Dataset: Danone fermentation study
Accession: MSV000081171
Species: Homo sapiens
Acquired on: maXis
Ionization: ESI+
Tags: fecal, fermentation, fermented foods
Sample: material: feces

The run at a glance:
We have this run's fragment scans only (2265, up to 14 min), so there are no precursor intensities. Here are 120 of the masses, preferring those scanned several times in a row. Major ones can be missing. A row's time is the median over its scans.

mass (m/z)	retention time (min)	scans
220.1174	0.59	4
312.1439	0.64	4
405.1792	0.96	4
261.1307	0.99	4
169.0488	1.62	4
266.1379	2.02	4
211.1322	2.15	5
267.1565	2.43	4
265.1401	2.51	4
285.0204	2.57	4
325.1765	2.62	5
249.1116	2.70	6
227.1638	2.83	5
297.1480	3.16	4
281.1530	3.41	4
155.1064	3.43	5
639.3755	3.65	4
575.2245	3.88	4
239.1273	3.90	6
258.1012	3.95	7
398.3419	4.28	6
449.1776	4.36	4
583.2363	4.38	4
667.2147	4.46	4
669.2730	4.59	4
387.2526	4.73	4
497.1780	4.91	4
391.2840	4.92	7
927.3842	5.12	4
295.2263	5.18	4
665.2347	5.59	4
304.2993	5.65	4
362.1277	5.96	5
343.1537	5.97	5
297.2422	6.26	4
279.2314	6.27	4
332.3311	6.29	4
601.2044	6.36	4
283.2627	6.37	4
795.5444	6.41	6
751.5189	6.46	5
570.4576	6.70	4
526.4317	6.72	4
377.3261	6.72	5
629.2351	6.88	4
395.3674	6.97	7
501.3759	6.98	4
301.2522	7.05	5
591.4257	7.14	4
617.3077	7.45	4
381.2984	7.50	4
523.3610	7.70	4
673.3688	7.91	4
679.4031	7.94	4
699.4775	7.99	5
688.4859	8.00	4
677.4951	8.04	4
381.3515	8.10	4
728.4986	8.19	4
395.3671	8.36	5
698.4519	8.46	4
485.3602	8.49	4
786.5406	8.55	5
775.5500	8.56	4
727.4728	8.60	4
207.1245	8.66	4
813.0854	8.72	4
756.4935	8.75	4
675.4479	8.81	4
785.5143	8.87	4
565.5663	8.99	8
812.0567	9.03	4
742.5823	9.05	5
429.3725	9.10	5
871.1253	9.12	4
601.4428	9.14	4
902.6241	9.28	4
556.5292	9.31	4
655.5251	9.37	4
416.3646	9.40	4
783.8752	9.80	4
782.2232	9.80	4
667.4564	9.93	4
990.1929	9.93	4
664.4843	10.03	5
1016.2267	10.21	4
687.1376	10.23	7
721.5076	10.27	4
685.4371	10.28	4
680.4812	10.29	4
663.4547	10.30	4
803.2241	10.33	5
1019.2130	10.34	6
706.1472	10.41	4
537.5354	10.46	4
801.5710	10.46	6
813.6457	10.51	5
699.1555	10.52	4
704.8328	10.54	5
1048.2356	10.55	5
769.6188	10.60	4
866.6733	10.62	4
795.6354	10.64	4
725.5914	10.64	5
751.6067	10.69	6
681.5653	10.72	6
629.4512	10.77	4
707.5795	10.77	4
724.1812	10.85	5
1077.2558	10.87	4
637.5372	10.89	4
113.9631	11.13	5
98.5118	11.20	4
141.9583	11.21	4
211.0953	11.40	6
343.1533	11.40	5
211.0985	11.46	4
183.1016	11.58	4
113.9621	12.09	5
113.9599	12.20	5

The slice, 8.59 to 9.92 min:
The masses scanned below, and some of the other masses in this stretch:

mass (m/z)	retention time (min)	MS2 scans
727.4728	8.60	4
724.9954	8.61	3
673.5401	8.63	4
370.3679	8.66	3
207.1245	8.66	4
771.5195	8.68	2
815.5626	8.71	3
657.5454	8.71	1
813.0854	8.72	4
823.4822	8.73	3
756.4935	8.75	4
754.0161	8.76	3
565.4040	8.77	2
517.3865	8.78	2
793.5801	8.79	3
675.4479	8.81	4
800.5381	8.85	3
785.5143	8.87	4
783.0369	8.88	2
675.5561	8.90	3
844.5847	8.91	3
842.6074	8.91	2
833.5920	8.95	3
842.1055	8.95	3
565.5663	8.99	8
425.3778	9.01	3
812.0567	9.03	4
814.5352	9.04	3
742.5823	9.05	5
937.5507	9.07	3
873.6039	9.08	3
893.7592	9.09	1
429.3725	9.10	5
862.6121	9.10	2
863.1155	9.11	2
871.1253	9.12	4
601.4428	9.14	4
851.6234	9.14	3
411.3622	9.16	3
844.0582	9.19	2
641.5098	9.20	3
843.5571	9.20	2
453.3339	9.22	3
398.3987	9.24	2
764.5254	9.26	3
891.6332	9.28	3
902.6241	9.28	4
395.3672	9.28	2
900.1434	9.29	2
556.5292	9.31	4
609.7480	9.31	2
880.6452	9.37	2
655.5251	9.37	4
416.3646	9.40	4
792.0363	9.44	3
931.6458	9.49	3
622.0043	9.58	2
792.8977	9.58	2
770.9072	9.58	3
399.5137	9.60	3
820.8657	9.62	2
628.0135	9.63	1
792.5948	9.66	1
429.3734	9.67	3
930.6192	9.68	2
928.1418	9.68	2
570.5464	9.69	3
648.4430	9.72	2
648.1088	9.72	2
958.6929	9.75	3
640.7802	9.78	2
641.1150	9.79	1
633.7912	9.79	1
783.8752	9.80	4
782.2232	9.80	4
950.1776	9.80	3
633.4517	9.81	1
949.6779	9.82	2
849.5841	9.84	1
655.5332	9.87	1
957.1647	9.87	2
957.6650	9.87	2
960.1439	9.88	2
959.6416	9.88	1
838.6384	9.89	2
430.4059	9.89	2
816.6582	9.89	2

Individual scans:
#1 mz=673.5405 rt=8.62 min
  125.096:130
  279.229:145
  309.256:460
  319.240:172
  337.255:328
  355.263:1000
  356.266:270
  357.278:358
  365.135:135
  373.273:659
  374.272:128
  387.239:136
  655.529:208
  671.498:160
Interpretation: C42H73O6+; most likely C42H72O6 as [M+H]+. No structure assigned. (p = 0.93). Class: Steroids and steroid derivatives.
Peak formulas, by exact mass:
- 655.529 C42H71O5+ loss of H2O
- 373.273 C24H37O3+
- 357.278 C24H37O2+
- 355.263 C24H35O2+
- 319.240 C24H31+
- 309.256 C23H33+
- 125.096 C8H13O+

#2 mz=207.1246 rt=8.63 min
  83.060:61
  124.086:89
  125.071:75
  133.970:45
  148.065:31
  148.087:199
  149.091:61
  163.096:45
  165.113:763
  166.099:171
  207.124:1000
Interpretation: C10H15N4O+; most likely C10H14N4O as [M+H]+. No structure assigned. (p = 0.79).
Peak formulas, by exact mass:
- 207.124 precursor
- 165.113 C8H13N4+ loss of C2H2O
- 148.087 C8H10N3+ loss of C2H5NO
- 125.071 C6H9N2O+ loss of C4H6N2
- 124.086 C6H10N3+ loss of C4H5NO
- 83.060 C4H7N2+ loss of C6H8N2O

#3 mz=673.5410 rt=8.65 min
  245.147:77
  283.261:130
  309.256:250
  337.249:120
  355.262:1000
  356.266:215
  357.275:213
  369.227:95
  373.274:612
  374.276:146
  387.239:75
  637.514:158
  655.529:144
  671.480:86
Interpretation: C42H73O6+; most likely C42H72O6 as [M+H]+. No structure assigned. (p = 0.97). Class: Steroids and steroid derivatives.
Peak formulas, by exact mass:
- 655.529 C42H71O5+ loss of H2O
- 637.514 C42H69O4+ loss of 2 H2O
- 373.274 C24H37O3+
- 369.227 C20H33O6+
- 355.262 C24H35O2+
- 309.256 C23H33+
- 283.261 C18H35O2+

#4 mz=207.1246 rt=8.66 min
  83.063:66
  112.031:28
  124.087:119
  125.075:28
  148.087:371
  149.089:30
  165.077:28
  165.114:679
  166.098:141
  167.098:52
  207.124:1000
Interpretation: C10H15N4O+; most likely C10H14N4O as [M+H]+. No structure assigned. (p = 0.80).
Peak formulas, by exact mass:
- 207.124 precursor
- 166.098 C8H12N3O+ loss of C2H3N
- 165.114 C8H13N4+ loss of C2H2O
- 165.077 C7H9N4O+ loss of C3H6
- 148.087 C8H10N3+ loss of C2H5NO
- 124.087 C6H10N3+ loss of C4H5NO

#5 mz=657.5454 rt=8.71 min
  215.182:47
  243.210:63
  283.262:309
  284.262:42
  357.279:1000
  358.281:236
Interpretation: C42H73O5+; most likely C42H72O5 as [M+H]+. No structure assigned. (p = 0.90). Class: Steroids and steroid derivatives.
Peak formulas, by exact mass:
- 357.279 C24H37O2+
- 283.262 C18H35O2+
- 243.210 C18H27+

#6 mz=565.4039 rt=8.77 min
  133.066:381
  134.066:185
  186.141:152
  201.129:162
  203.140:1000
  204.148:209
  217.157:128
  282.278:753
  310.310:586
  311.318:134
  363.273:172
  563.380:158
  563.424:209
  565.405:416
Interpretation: Best ion formula, uncertain: C40H53O2+. Much of the strong signal is not assigned to this ion.

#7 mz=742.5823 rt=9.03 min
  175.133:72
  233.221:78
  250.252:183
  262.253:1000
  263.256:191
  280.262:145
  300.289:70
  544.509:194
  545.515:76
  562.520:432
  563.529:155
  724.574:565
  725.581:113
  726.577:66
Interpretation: C42H80NO9+; most likely C42H79NO9 as [M+H]+. No structure assigned. (p = 0.98). Class: Sphingolipids.
Peak formulas, by exact mass:
- 725.581 C42H79NO8+•
- 724.574 C42H78NO8+ loss of H2O
- 562.520 C36H68NO3+ loss of C6H12O6
- 544.509 C36H66NO2+ loss of C6H14O7
- 300.289 C18H38NO2+
- 280.262 C18H34NO+
- 262.253 C18H32N+
- 250.252 C17H32N+
- 175.133 C9H19O3+

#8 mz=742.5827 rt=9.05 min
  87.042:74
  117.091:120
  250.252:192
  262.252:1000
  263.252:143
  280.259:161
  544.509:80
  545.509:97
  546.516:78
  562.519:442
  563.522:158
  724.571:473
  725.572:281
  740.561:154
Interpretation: C42H80NO9+; most likely C42H79NO9 as [M+H]+. No structure assigned. (p = 0.97). Class: Sphingolipids.
Peak formulas, by exact mass:
- 724.571 C42H78NO8+ loss of H2O
- 562.519 C36H68NO3+ loss of C6H12O6
- 545.509 C40H65+
- 544.509 C36H66NO2+ loss of C6H14O7
- 262.252 C18H32N+
- 250.252 C17H32N+
- 117.091 C6H13O2+

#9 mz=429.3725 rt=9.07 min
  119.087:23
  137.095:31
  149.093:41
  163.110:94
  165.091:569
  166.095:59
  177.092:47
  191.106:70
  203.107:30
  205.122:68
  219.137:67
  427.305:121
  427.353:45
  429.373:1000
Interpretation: Composition C29H49O2+; not identified further. (p = 0.98). Class: Prenol lipids.
Ranked candidates for C29H48O2 [M+H]+:
- Cc1c(C)c2c(c(C)c1O)CCC(C)(C=CCC(C)CCCC(C)CCCC(C)C)O2 26%
- other 74%
Peak formulas, by exact mass:
- 429.373 precursor
- 219.137 C14H19O2+
- 205.122 C13H17O2+
- 203.107 C13H15O2+
- 191.106 C12H15O2+
- 177.092 C11H13O2+
- 165.091 C10H13O2+
- 137.095 C9H13O+

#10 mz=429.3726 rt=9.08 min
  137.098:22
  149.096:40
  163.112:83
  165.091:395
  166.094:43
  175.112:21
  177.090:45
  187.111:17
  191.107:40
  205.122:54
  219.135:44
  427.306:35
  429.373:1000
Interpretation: Composition C29H49O2+; not identified further. (p = 0.99). Class: Prenol lipids.
Peak formulas, by exact mass:
- 429.373 precursor
- 205.122 C13H17O2+
- 191.107 C12H15O2+
- 187.111 C13H15O+
- 177.090 C11H13O2+
- 175.112 C12H15O+
- 165.091 C10H13O2+
- 163.112 C11H15O+
- 149.096 C10H13O+

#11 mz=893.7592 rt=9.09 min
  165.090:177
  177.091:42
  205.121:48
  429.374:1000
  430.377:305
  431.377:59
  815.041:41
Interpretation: Composition C58H101O6+; not identified further. (p = 0.97).
Peak formulas, by exact mass:
- 429.374 C29H49O2+
- 205.121 C13H17O2+
- 177.091 C11H13O2+
- 165.090 C10H13O2+

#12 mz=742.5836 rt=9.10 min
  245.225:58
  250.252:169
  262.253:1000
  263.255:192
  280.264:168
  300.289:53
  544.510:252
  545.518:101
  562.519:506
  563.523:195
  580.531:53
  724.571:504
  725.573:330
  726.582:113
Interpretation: C42H80NO9+; most likely C42H79NO9 as [M+H]+. No structure assigned. (p = 0.99). Class: Sphingolipids.
Peak formulas, by exact mass:
- 724.571 C42H78NO8+ loss of H2O
- 580.531 C36H70NO4+ loss of C6H10O5
- 562.519 C36H68NO3+ loss of C6H12O6
- 545.518 C36H67NO2+•
- 544.510 C36H66NO2+ loss of C6H14O7
- 300.289 C18H38NO2+
- 280.264 C18H34NO+
- 262.253 C18H32N+
- 250.252 C17H32N+
- 245.225 C18H29+

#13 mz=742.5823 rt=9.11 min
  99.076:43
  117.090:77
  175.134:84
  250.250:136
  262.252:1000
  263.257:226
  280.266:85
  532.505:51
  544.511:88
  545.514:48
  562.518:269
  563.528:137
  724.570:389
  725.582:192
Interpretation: C42H80NO9+; most likely C42H79NO9 as [M+H]+. No structure assigned. (p = 0.98). Class: Sphingolipids.
Peak formulas, by exact mass:
- 725.582 C42H79NO8+•
- 724.570 C42H78NO8+ loss of H2O
- 562.518 C36H68NO3+ loss of C6H12O6
- 545.514 C33H69O5+ loss of C9H11NO4
- 544.511 C36H66NO2+ loss of C6H14O7
- 532.505 C35H66NO2+
- 262.252 C18H32N+
- 175.134 C9H19O3+

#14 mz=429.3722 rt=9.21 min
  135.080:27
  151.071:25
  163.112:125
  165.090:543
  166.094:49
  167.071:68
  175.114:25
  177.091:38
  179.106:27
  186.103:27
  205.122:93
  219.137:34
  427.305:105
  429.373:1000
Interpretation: Composition C29H49O2+; not identified further. (p = 0.96). Class: Prenol lipids.
Peak formulas, by exact mass:
- 429.373 precursor
- 219.137 C14H19O2+
- 205.122 C13H17O2+
- 179.106 C11H15O2+
- 177.091 C11H13O2+
- 165.090 C10H13O2+
- 163.112 C11H15O+
- 135.080 C9H11O+

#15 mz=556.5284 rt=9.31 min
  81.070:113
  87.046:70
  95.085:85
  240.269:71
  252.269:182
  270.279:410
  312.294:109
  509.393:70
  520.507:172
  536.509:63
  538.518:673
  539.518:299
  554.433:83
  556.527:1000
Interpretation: C34H70NO4+; most likely C34H69NO4 as [M+H]+. No structure assigned. (p = 0.94). Class: Sphingolipids.
Peak formulas, by exact mass:
- 556.527 precursor
- 538.518 C34H68NO3+ loss of H2O
- 520.507 C34H66NO2+ loss of 2 H2O
- 270.279 C17H36NO+
- 252.269 C17H34N+
- 240.269 C16H34N+
- 95.085 C7H11+
- 81.070 C6H9+

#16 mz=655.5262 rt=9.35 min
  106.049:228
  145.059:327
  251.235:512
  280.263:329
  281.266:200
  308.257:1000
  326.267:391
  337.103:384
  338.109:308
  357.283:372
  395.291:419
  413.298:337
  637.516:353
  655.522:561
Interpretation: C37H71N2O7+; most likely C37H70N2O7 as [M+H]+. No structure assigned. (p = 0.99). Class: Carboxylic acids and derivatives.
Ranked candidates for C37H70N2O7 [M+H]+:
- CC(C)CCCCCCCCCCCC(=O)OC(CCCCCCCCCCCC(C)C)CC(=O)NCC(=O)NC(CO)C(=O)O 44%
- NAGlySer 15:0/17:0, CCCCCCCCCCCCCCC(=O)OC(CCCCCCCC)CCCCCCCC(=O)NCC(=O)NC(CO)C(=O)O 9%
- CCCC(C)CCCCCCCCCC(CC(=O)NCC(=O)NC(CO)C(=O)O)OC(=O)CCCCCCCCCCCC(C)C 4%
- other 43%
Peak formulas, by exact mass:
- 655.522 precursor
- 637.516 C37H69N2O6+ loss of H2O
- 413.298 C22H41N2O5+
- 395.291 C22H39N2O4+
- 326.267 C19H36NO3+
- 308.257 C19H34NO2+
- 280.263 C18H34NO+
- 251.235 C17H31O+
- 106.049 C3H8NO3+

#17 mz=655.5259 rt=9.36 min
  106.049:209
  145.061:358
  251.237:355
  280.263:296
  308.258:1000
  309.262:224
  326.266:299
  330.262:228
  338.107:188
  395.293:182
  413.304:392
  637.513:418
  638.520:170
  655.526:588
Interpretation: C37H71N2O7+; most likely C37H70N2O7 as [M+H]+. No structure assigned. (p = 0.95). Class: Carboxylic acids and derivatives.
Ranked candidates for C37H70N2O7 [M+H]+:
- CC(C)CCCCCCCCCCCC(=O)OC(CCCCCCCCCCCC(C)C)CC(=O)NCC(=O)NC(CO)C(=O)O 49%
- NAGlySer 15:0/17:0, CCCCCCCCCCCCCCC(=O)OC(CCCCCCCC)CCCCCCCC(=O)NCC(=O)NC(CO)C(=O)O 5%
- other 46%
Peak formulas, by exact mass:
- 655.526 precursor
- 638.520 C37H70N2O6+•
- 637.513 C37H69N2O6+ loss of H2O
- 330.262 C18H36NO4+
- 326.266 C19H36NO3+
- 308.258 C19H34NO2+
- 280.263 C18H34NO+
- 251.237 C17H31O+
- 145.061 C5H9N2O3+
- 106.049 C3H8NO3+

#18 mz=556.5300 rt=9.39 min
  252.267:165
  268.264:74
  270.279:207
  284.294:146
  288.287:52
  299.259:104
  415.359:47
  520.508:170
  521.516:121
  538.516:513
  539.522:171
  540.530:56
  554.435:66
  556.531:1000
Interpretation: C34H70NO4+; most likely C34H69NO4 as [M+H]+. No structure assigned. (p = 0.94). Class: Sphingolipids.
Peak formulas, by exact mass:
- 556.531 precursor
- 538.516 C34H68NO3+ loss of H2O
- 520.508 C34H66NO2+ loss of 2 H2O
- 299.259 C18H35O3+
- 288.287 C17H38NO2+
- 284.294 C18H38NO+
- 270.279 C17H36NO+
- 268.264 C17H34NO+
- 252.267 C17H34N+

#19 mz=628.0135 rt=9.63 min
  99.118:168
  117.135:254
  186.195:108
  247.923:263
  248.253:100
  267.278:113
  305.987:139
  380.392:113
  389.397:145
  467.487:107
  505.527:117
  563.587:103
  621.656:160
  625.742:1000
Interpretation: Small ions: 99.118 C7H15+.

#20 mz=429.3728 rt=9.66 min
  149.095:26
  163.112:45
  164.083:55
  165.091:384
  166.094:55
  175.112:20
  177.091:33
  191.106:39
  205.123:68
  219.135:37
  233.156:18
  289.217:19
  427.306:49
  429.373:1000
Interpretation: Best ion formula, uncertain: C29H49O2+. (p = 0.69). Class: Prenol lipids.
Ranked candidates for C29H48O2 [M+H]+:
- C=C(C)CCCC(C)CCCC(C)CCCC1(C)CCc2c(C)c(O)c(C)c(C)c2O1 24%
- other 76%
Peak formulas, by exact mass:
- 429.373 precursor
- 289.217 C19H29O2+ loss of C10H20
- 205.123 C13H17O2+
- 191.106 C12H15O2+
- 177.091 C11H13O2+
- 175.112 C12H15O+
- 165.091 C10H13O2+
- 164.083 C10H12O2+•
- 163.112 C11H15O+
- 149.095 C10H13O+

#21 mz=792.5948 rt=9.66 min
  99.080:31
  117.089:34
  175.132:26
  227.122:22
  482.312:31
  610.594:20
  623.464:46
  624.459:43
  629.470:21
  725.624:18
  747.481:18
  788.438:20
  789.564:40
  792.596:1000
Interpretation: Composition C44H83NNaO9+; not identified further. Another ion of the same compound would help confirm this.

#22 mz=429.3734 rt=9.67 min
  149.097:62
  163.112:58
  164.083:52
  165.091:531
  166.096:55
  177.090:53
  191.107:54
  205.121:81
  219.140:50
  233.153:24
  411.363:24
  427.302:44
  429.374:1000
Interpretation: Composition C29H49O2+; not identified further. (p = 0.99). Class: Prenol lipids.
Ranked candidates:
- Cc1c(C)c2c(c(C)c1O)C=CC(C)(CCCC(C)CCCC(C)CCCC(C)C)O2 as [M+H]+ 12%
- Tocopherylquinone, CC1=C(C)C(=O)C(CCC(C)(O)CCCC(C)CCCC(C)CCCC(C)C)=C(C)C1=O as [M+H-H2O]+ 9%
- Cc1c(C)c2c(c(C)c1O)CCC(C)(CCCC(C)CCCC(C)CCCC(C)(C)O)O2 as [M+H-H2O]+ 4%
- 13-hydroxy-alpha-tocopherol, Cc1c(C)c2c(c(C)c1O)CCC(C)(CCCC(C)CCCC(C)CCCC(C)CO)O2 as [M+H-H2O]+ 3%
- other 72%
Peak formulas, by exact mass:
- 429.374 precursor
- 411.363 C29H47O+ loss of H2O
- 233.153 C15H21O2+ loss of C14H28
- 205.121 C13H17O2+
- 191.107 C12H15O2+
- 177.090 C11H13O2+
- 165.091 C10H13O2+
- 163.112 C11H15O+
- 149.097 C10H13O+

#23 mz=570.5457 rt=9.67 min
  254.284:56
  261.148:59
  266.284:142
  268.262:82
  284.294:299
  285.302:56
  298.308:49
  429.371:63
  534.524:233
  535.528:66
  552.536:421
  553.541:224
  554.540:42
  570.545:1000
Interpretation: Lipid Cer 35:0;O3 (C35H71NO4, [M+H]+); chains and positions are not fixed. (p = 0.94).
Peak formulas, by exact mass:
- 570.545 precursor
- 552.536 C35H70NO3+ loss of H2O
- 534.524 C35H68NO2+ loss of 2 H2O
- 298.308 C19H40NO+
- 284.294 C18H38NO+
- 268.262 C17H34NO+
- 266.284 C18H36N+
- 254.284 C17H36N+

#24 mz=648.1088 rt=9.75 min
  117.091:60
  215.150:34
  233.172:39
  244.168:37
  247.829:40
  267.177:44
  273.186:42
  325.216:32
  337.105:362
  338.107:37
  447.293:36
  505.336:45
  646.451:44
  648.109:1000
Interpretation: Small ions: 117.091 C6H13O2+.

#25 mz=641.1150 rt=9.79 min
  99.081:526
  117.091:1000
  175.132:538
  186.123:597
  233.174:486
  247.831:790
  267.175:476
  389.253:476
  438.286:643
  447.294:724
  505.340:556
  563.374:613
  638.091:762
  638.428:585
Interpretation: Best ion formula, uncertain: C30H25O16+. A better scan would help confirm this. Much of the strong signal is not assigned to this ion.

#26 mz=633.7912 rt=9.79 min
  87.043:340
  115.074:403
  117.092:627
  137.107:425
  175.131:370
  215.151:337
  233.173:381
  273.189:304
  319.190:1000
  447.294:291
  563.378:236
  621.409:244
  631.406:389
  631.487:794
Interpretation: Small ions: 137.107 C8H13N2+, 117.092 C6H13O2+, 87.043 C4H7O2+.

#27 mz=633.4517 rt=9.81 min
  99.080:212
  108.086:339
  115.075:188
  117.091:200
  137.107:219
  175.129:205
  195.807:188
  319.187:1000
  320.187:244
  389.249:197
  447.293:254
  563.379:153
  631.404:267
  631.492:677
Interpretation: Small ions: 137.107 C8H13N2+.

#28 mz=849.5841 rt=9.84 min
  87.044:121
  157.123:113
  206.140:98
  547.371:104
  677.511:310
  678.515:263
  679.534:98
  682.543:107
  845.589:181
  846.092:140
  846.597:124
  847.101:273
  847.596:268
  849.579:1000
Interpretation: Small ions: 157.123 C9H17O2+, 87.044 C4H7O2+.

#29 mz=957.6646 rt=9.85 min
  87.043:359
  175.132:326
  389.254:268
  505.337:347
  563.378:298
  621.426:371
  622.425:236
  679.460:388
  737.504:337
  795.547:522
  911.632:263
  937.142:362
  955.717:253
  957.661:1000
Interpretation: Small ions: 87.043 C4H7O2+.

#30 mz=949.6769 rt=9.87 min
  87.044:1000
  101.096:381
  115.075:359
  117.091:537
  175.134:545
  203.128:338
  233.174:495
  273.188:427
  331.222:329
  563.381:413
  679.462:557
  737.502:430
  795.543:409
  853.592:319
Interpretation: Small ions: 117.091 C6H13O2+, 101.096 C6H13O+, 87.044 C4H7O2+.

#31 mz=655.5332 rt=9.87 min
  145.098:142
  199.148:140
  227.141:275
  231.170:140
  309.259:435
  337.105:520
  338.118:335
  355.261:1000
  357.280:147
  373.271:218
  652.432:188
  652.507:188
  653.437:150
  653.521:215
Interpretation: Best ion formula, uncertain: C42H71O5+. A better scan would help confirm this.

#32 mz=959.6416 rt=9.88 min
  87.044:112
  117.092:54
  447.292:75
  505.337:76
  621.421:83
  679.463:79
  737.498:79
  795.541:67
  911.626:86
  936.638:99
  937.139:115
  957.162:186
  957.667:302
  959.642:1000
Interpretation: Small ions: 87.044 C4H7O2+.

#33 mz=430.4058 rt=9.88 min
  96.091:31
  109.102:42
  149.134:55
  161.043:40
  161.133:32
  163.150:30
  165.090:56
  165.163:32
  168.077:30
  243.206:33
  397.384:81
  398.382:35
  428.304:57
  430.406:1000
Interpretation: Best ion formula, uncertain: C29H52NO+. A better scan would help confirm this.

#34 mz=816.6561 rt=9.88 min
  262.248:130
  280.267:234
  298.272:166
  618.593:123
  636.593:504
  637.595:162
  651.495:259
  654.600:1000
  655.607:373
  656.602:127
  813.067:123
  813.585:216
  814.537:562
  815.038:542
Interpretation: C46H90NO10+; most likely C46H89NO10 as [M+H]+. No structure assigned. (p = 0.90). Class: Sphingolipids. A better scan would help confirm this.
Peak formulas, by exact mass:
- 654.600 C40H80NO5+ loss of C6H10O5
- 636.593 C40H78NO4+ loss of C6H12O6
- 298.272 C18H36NO2+

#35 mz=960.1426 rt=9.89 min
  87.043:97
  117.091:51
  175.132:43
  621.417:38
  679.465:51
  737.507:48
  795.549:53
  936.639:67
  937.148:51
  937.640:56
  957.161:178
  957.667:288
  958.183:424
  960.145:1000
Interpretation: Small ions: 87.043 C4H7O2+.

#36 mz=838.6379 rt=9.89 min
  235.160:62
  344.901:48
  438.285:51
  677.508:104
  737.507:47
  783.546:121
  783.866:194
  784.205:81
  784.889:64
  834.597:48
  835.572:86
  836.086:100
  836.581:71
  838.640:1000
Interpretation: Comes out with scan 34, and together they fit one molecule, C46H89NO10, as [M+H]+ there and [M+Na]+ here. The ion is then C46H89NNaO10+.

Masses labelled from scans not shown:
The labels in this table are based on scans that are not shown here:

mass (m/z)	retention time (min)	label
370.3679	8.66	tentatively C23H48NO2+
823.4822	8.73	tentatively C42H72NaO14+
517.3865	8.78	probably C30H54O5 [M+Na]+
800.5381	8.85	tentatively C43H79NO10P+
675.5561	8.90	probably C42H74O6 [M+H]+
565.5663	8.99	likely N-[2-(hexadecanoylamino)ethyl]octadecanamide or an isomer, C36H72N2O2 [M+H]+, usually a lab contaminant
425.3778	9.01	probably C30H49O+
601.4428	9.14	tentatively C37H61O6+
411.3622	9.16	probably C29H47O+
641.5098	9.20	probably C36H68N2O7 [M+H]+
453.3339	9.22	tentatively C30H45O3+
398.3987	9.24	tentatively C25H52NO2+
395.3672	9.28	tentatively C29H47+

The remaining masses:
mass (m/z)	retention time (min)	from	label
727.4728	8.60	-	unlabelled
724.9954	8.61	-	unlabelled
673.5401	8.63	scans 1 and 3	probably C42H72O6 [M+H]+
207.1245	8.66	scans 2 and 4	probably C10H14N4O [M+H]+
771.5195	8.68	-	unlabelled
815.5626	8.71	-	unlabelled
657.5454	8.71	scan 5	probably C42H72O5 [M+H]+
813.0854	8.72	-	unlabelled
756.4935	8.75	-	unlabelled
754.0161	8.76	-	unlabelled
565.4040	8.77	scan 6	tentatively C40H53O2+ (the spectrum may be mixed)
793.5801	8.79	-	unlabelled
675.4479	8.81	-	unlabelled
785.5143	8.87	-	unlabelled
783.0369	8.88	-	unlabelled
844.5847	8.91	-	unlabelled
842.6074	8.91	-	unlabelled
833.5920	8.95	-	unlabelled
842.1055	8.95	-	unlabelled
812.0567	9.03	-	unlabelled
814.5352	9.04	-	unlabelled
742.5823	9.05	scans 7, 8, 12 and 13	probably C42H79NO9 [M+H]+
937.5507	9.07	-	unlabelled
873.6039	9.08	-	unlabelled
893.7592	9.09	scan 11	C58H101O6+
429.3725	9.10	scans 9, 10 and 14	C29H49O2+
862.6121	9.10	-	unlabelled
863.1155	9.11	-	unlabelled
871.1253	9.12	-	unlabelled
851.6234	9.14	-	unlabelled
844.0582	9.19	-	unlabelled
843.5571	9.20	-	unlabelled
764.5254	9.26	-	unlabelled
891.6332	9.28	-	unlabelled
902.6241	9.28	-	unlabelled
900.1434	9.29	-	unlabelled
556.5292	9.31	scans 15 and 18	probably C34H69NO4 [M+H]+
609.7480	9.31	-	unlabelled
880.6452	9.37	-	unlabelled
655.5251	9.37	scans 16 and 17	probably C37H70N2O7 [M+H]+
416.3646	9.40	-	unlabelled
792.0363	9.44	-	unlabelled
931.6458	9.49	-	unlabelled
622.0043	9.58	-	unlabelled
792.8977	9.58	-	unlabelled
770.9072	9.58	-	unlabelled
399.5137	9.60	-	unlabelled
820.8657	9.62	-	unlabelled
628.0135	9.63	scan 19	unlabelled
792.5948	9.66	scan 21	probably C44H83NNaO9+
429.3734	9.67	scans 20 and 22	tentatively C29H49O2+
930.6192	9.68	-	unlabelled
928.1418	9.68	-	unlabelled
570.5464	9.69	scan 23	Cer 35:0;O3, C35H71NO4 [M+H]+
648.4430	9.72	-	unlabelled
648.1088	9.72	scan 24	unlabelled
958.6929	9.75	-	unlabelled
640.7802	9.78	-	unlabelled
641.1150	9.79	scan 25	tentatively C30H25O16+ (the spectrum may be mixed)
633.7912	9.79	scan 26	unlabelled
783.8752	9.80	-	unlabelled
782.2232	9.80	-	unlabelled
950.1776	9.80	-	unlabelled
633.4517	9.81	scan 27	unlabelled
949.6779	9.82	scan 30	unlabelled
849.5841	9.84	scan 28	unlabelled
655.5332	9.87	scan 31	tentatively C42H71O5+
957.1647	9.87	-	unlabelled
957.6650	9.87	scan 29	unlabelled
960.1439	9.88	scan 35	unlabelled
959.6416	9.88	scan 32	unlabelled
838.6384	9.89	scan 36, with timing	probably [M+Na]+ of the molecule that gives 816.6582 (C46H89NO10)
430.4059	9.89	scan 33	tentatively C29H52NO+
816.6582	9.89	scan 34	probably C46H89NO10 [M+H]+

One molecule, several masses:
- At 9.89 min, 2 masses probably come from one molecule, C46H89NO10: 816.6582 [M+H]+ and 838.6384 [M+Na]+.